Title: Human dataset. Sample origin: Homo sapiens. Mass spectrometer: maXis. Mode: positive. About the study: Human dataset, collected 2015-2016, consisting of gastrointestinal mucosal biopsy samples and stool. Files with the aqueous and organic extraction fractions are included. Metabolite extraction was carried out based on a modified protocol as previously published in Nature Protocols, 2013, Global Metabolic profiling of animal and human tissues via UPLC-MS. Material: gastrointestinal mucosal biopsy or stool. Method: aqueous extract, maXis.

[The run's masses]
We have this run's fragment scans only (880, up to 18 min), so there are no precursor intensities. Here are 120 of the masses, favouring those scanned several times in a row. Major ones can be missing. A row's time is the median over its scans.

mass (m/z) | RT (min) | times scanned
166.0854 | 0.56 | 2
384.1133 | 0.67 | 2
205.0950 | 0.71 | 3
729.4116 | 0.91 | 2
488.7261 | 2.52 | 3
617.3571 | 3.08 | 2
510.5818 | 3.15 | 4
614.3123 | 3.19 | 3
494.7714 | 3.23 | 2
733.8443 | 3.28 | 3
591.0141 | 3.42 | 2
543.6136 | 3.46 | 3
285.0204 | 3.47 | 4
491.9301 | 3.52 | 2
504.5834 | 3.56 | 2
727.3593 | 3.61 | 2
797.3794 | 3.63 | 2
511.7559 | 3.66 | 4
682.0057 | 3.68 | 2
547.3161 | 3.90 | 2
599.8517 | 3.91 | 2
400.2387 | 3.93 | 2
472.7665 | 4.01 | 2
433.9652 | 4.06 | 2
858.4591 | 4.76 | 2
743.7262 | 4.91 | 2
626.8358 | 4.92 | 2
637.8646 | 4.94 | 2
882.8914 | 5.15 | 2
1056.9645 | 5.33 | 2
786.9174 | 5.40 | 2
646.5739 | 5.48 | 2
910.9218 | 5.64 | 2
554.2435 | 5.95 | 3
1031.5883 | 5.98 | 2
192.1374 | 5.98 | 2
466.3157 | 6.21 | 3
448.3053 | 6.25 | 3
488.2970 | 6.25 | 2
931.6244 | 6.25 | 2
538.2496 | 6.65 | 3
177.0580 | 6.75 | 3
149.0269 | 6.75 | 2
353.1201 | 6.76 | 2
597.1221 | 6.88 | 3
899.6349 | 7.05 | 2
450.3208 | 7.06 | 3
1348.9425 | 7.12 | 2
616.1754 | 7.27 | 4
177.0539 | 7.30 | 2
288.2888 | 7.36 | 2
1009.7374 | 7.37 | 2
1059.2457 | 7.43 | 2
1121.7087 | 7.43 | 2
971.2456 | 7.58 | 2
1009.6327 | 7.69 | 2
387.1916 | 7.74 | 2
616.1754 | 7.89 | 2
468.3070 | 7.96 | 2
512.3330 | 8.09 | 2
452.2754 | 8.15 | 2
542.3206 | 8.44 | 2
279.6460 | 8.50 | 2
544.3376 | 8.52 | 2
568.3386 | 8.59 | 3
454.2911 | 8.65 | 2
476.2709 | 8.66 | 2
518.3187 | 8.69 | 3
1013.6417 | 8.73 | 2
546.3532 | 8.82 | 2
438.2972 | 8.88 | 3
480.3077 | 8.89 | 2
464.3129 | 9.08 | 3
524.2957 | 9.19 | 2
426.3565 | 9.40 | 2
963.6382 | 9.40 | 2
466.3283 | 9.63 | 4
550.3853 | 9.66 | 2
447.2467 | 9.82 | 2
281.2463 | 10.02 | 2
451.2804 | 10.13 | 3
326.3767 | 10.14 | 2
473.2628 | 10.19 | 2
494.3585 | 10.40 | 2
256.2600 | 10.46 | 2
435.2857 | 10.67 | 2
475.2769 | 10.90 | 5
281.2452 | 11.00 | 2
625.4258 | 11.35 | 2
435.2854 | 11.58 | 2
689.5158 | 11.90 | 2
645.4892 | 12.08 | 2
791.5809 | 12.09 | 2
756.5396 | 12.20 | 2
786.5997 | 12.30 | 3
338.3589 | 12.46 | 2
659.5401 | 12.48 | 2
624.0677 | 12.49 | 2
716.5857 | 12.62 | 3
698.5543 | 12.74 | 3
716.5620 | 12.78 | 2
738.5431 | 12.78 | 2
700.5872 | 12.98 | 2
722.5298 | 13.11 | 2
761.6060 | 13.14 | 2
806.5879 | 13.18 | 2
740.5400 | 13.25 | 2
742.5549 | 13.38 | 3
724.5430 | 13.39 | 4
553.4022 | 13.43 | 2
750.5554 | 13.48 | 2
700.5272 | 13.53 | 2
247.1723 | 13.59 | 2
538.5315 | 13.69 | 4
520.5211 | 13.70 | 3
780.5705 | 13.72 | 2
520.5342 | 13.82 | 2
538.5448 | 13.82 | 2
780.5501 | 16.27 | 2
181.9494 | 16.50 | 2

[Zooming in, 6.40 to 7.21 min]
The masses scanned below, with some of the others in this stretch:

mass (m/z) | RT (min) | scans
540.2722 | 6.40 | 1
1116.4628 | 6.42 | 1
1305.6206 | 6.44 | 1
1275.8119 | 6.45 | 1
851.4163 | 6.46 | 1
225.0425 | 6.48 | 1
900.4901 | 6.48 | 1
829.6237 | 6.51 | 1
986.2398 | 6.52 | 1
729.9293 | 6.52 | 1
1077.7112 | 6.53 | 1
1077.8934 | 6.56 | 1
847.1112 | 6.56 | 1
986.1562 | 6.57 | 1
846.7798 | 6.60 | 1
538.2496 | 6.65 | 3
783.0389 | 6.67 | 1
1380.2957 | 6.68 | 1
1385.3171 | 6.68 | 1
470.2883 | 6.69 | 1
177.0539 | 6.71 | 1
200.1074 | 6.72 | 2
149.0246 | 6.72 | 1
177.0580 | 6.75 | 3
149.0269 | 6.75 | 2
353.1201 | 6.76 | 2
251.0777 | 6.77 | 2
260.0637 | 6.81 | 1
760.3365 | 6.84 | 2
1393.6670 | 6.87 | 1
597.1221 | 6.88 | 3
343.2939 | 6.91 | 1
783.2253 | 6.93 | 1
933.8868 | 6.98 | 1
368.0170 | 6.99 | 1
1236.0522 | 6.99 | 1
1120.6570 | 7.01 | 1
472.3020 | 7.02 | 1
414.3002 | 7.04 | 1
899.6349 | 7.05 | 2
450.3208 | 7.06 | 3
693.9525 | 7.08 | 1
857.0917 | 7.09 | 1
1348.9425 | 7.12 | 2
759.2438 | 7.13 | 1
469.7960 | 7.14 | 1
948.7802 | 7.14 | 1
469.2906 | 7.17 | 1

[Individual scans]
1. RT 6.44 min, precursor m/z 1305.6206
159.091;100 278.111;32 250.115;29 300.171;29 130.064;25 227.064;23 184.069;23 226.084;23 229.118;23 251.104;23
Small ions: 159.091 C10H11N2+, 130.064 C9H8N+. Often a marker: 159.091 (tryptophan immonium), 130.064 (indole methylene); isomers are possible. No formula scored well. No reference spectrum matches.

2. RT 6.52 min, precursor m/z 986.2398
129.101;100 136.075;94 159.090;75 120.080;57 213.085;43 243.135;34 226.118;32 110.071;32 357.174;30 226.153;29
Small ions: 159.090 C10H11N2+, 120.080 C8H10N+. Often a marker: 159.090 (tryptophan immonium), 120.080 (phenylalanine immonium); isomers are possible. No formula scored well. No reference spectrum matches.

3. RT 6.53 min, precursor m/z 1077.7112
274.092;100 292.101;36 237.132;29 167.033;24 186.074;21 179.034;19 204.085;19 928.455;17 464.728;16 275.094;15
No formula scored well. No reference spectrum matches.

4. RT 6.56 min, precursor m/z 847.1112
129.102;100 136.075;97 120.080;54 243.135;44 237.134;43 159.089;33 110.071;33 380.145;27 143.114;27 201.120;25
Small ions: 136.075 C8H10NO+, 120.080 C8H10N+. Often a marker: 136.075 (tyrosine immonium), 120.080 (phenylalanine immonium); isomers are possible. No formula scored well. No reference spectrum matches.

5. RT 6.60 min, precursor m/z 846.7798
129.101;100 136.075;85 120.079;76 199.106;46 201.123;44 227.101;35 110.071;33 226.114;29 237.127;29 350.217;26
Small ions: 136.075 C8H10NO+, 120.079 C8H10N+. Often a marker: 136.075 (tyrosine immonium), 120.079 (phenylalanine immonium); isomers are possible. No formula scored well. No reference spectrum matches.

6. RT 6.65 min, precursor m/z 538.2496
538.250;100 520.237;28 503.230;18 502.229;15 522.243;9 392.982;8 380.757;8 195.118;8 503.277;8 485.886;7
Mass differences fit H2O to 520.237, 2 H2O to 502.229. Tentative formulas, best first: C30H34F2N3O4+, score 0.87; C27H35F3N3O5+, score 0.08. The first would be C30H33F2N3O4 as [M+H]+. Under C30H34F2N3O4+: fragments: 520.237 C30H32F2N3O3+, 503.230 C30H32FN2O4+, 502.229 C30H30F2N3O2+. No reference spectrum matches.

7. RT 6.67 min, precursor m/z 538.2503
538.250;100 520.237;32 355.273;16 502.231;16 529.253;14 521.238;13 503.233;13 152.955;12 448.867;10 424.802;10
Mass differences fit H2O to 520.237. Tentative formulas, best first: C27H37N3NaO7+, score 0.09; C27H35F3N3O5+, score 0.08. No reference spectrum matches.

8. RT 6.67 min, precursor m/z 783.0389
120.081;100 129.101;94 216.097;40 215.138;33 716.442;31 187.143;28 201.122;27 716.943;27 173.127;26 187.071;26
Small ions: 120.081 C8H10N+. Often a marker: 120.081 (phenylalanine immonium); isomers are possible. No formula scored well. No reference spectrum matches.

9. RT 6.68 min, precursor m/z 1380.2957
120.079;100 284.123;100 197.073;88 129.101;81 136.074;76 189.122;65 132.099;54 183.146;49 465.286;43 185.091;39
No formula scored well. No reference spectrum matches.

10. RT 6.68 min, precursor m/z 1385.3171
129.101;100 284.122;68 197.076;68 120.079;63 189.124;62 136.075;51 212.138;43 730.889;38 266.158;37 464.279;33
Small ions: 136.075 C8H10NO+, 120.079 C8H10N+. Often a marker: 136.075 (tyrosine immonium), 120.079 (phenylalanine immonium); isomers are possible. No formula scored well. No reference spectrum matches.

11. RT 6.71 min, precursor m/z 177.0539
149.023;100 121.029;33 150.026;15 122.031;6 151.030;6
Composition C10H9O3+; not identified further. A better scan would help confirm this.
Possible structures for C10H10O4 [M+H-H2O]+ (probability): Monoethyl phthalate, CCOC(=O)c1ccccc1C(=O)O: 0.32 | something else: 0.68
Fragment ions: 149.023 C8H5O3+ loss of C2H4

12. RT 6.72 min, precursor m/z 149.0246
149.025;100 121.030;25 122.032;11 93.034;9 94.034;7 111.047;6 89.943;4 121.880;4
Mass differences fit CO to 121.030. Small ions: 93.034 C6H5O+. No formula scored well. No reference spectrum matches.

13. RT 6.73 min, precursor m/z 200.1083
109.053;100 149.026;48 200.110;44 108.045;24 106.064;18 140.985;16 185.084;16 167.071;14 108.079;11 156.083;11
No formula scored well. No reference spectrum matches.

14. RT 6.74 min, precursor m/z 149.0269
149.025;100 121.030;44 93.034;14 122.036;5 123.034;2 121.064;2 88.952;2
Ion formula probably C5H9O3S+. A better scan would help confirm this.

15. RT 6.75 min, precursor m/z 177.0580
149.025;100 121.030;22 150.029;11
Mass differences fit C2H4 to 149.025. Tentative formulas, best first: C7H13O3S+, score 0.15. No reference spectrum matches.

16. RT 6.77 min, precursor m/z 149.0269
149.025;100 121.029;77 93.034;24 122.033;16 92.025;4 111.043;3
Ion formula probably C5H9O3S+. A better scan would help confirm this.

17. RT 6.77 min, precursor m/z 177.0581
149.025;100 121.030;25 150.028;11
Mass differences fit C2H4 to 149.025. Tentative formulas, best first: C7H13O3S+, score 0.09. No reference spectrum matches.

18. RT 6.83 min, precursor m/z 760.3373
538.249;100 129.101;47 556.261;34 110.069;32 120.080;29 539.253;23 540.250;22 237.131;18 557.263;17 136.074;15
Small ions: 120.080 C8H10N+. Often a marker: 120.080 (phenylalanine immonium); isomers are possible. No formula scored well. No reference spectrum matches.

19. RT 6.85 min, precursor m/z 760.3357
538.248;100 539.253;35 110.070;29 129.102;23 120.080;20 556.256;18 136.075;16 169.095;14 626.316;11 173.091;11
Small ions: 173.091 C7H13N2O3+, 120.080 C8H10N+. Often a marker: 120.080 (phenylalanine immonium); isomers are possible. No formula scored well. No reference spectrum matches.

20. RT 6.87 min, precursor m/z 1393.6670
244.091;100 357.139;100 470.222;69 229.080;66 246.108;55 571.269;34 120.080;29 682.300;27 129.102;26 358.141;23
Small ions: 120.080 C8H10N+. Often a marker: 120.080 (phenylalanine immonium); isomers are possible. No formula scored well. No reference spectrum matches.

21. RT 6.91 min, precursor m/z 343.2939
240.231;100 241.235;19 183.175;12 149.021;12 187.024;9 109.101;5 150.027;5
Composition C19H39N2O3+; not identified further. A better scan would help confirm this.
Fragment ions: 109.101 C8H13+ | 240.231 C15H30NO+

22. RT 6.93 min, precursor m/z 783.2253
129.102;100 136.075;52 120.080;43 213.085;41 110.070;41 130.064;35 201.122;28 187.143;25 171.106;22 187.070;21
Small ions: 130.064 C9H8N+, 120.080 C8H10N+. Often a marker: 130.064 (indole methylene), 120.080 (phenylalanine immonium); isomers are possible. No formula scored well. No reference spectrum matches.

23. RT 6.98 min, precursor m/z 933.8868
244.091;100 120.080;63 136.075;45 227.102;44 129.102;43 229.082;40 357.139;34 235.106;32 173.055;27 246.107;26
Small ions: 173.055 C6H9N2O4+, 120.080 C8H10N+. Often a marker: 120.080 (phenylalanine immonium); isomers are possible. No formula scored well. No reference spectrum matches.

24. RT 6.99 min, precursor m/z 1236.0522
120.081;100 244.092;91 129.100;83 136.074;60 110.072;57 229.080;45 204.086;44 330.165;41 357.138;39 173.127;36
Small ions: 120.081 C8H10N+. Often a marker: 120.081 (phenylalanine immonium); isomers are possible. No formula scored well. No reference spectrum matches.

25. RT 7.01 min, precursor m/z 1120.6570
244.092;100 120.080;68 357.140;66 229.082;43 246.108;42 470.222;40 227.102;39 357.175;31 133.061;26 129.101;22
Small ions: 120.080 C8H10N+. Often a marker: 120.080 (phenylalanine immonium); isomers are possible. No formula scored well. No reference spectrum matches.

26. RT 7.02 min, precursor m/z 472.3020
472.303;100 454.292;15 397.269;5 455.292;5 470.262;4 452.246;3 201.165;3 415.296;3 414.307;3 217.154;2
[M+Na]+ of C26H43NO5; a weak lead is glycodeoxycholic acid, CC(CCC(=O)NCC(=O)O)C1CCC2C3CCC4CC(O)CCC4(C)C3CC(O)C12C or something close to it.

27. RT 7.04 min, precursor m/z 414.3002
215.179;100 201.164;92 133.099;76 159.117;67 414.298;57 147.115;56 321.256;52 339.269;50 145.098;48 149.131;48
Composition C26H40NO3+; not identified further. Possibly formed in the source.

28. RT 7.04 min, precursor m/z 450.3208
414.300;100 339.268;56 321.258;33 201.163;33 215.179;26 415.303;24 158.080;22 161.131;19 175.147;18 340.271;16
Comes out with scan 26, and the two masses fit one molecule, C26H43NO5, as [M+Na]+ there and [M+H]+ here. So this ion is probably C26H44NO5+.

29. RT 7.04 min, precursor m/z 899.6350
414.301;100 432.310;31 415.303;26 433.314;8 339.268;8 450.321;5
Composition C52H87N2O10+; not identified further.
Fragment ions: 339.268 C24H35O+ | 414.301 C29H38N2+• | 432.310 C29H40N2O+•

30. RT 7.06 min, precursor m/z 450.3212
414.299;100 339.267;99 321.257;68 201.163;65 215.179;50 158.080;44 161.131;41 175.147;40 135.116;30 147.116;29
Comes out with scan 26, and the two masses fit one molecule, C26H43NO5, as [M+Na]+ there and [M+H]+ here. So this ion is probably C26H44NO5+.
Fragment ions: 135.116 C10H15+ | 147.116 C11H15+ | 158.080 C7H12NO3+ | 161.131 C12H17+ | 175.147 C13H19+ | 201.163 C15H21+ | 215.179 C16H23+ | 339.267 C24H35O+ | 414.299 C26H40NO3+ loss of 2 H2O

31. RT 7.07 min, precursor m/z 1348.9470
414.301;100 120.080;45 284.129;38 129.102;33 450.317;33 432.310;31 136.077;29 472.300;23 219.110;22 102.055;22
Ion formula probably C68H126N13O14+.
Possible structures for C68H122N12O14 [M+NH4]+ (probability): CC=CCC(C)C(O)C1C(=O)NC(CC)C(=O)N(C)C(OCCN2CCOCC2)C(=O)N(C)C(CC(C)C)C(=O)NC(C(C)C)C(=O)N(C)C(CC(C)C)C(=O)NC(C)C(=O)NC(C)C(=O)N(C)C(CC(C)C)C(=O)N(C)C(CC(C)C)C(=O)N(C)C(C(C)C)C(=O)N1C: 0.20 | CC=CCC(C)C(O)C1C(=O)NC(CC)C(=O)N(C)CC(=O)N(C)C(C(C)OCCCCN2CCOCC2)C(=O)NC(C(C)C)C(=O)N(C)C(CC(C)C)C(=O)NC(C)C(=O)NC(C)C(=O)N(C)C(CC(C)C)C(=O)N(C)C(CC(C)C)C(=O)N(C)C(C(C)C)C(=O)N1C: 0.07 | CC=CCC(C)C(O)C1C(=O)NC(CC)C(=O)N(C)C(C)C(=O)N(C)C(C(C)COCCN2CCOCC2)C(=O)NC(C(C)C)C(=O)N(C)C(CC(C)C)C(=O)NC(C)C(=O)NC(C)C(=O)N(C)C(CC(C)C)C(=O)N(C)C(CC(C)C)C(=O)N(C)C(C(C)C)C(=O)N1C: 0.07 | CC=CCC(C)C(O)C1C(=O)NC(CC)C(=O)N(C)C(C)C(=O)N(C)C(C(C)CN2CCOC(COC)C2)C(=O)NC(C(C)C)C(=O)N(C)C(CC(C)C)C(=O)NC(C)C(=O)NC(C)C(=O)N(C)C(CC(C)C)C(=O)N(C)C(CC(C)C)C(=O)N(C)C(C(C)C)C(=O)N1C: 0.03 | something else: 0.63
Fragment ions: 120.080 C8H10N+ | 219.110 C10H13N5O+• | 414.301 C15H40N7O6+

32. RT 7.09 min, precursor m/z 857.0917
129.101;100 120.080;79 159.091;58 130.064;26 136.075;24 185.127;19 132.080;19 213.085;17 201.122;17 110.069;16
Small ions: 159.091 C10H11N2+, 136.075 C8H10NO+, 132.080 C9H10N+, 130.064 C9H8N+, 120.080 C8H10N+. Often a marker: 159.091 (tryptophan immonium), 136.075 (tyrosine immonium), 130.064 (indole methylene); isomers are possible. No formula scored well. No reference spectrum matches.

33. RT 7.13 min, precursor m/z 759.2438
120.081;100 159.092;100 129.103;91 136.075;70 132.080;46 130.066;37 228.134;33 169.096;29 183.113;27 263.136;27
Small ions: 136.075 C8H10NO+, 132.080 C9H10N+. Often a marker: 136.075 (tyrosine immonium); isomers are possible. No formula scored well. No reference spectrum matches.

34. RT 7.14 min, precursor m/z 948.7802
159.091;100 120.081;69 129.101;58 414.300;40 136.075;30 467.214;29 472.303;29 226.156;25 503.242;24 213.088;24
Small ions: 159.091 C10H11N2+. Often a marker: 159.091 (tryptophan immonium); isomers are possible. No formula scored well. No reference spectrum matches.

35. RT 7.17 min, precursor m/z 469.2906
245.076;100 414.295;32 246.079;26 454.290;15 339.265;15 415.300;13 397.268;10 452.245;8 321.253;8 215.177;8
No formula scored well. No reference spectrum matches.

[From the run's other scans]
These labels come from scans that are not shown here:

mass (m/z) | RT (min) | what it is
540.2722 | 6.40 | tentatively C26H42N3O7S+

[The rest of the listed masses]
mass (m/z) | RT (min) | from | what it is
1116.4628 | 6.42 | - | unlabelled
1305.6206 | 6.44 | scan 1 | unlabelled
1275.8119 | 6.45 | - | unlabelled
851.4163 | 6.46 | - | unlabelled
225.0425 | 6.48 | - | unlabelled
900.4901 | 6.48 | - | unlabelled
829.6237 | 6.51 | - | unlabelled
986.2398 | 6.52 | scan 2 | unlabelled
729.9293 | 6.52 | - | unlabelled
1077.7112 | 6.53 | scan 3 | unlabelled
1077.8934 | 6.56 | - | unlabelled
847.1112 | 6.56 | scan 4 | unlabelled
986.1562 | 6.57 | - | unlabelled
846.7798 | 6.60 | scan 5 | unlabelled
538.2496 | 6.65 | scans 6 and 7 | unlabelled
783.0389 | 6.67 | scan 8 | unlabelled
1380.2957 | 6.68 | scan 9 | unlabelled
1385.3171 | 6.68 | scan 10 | unlabelled
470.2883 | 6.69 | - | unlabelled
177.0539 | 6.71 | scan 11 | probably C10H9O3+
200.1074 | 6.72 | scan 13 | unlabelled
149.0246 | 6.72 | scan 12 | unlabelled
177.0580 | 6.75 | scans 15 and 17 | unlabelled
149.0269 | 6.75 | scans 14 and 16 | tentatively C5H9O3S+
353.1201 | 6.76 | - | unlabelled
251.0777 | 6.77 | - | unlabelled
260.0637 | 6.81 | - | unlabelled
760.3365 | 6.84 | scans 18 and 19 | unlabelled
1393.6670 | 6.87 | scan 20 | unlabelled
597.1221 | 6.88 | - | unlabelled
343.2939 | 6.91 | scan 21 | probably C19H39N2O3+
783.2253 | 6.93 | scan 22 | unlabelled
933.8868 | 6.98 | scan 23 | unlabelled
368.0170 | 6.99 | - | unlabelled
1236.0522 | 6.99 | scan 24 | unlabelled
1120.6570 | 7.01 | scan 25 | unlabelled
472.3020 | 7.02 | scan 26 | tentatively glycodeoxycholic acid or an isomer, C26H43NO5 [M+Na]+
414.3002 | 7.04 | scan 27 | probably C26H40NO3+
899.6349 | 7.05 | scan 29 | C52H87N2O10+
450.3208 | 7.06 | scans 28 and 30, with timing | probably [M+H]+ of the molecule that gives 472.3020 (tentatively glycodeoxycholic acid or an isomer)
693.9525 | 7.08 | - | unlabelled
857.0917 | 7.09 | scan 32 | unlabelled
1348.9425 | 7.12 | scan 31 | tentatively C68H126N13O14+
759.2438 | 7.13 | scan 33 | unlabelled
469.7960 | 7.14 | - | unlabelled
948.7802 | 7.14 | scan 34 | unlabelled
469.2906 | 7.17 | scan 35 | unlabelled

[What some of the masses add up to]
- At 7.02 min, 2 masses probably come from one molecule, tentatively glycodeoxycholic acid or an isomer (C26H43NO5): 472.3020 [M+Na]+ and 450.3208 [M+H]+.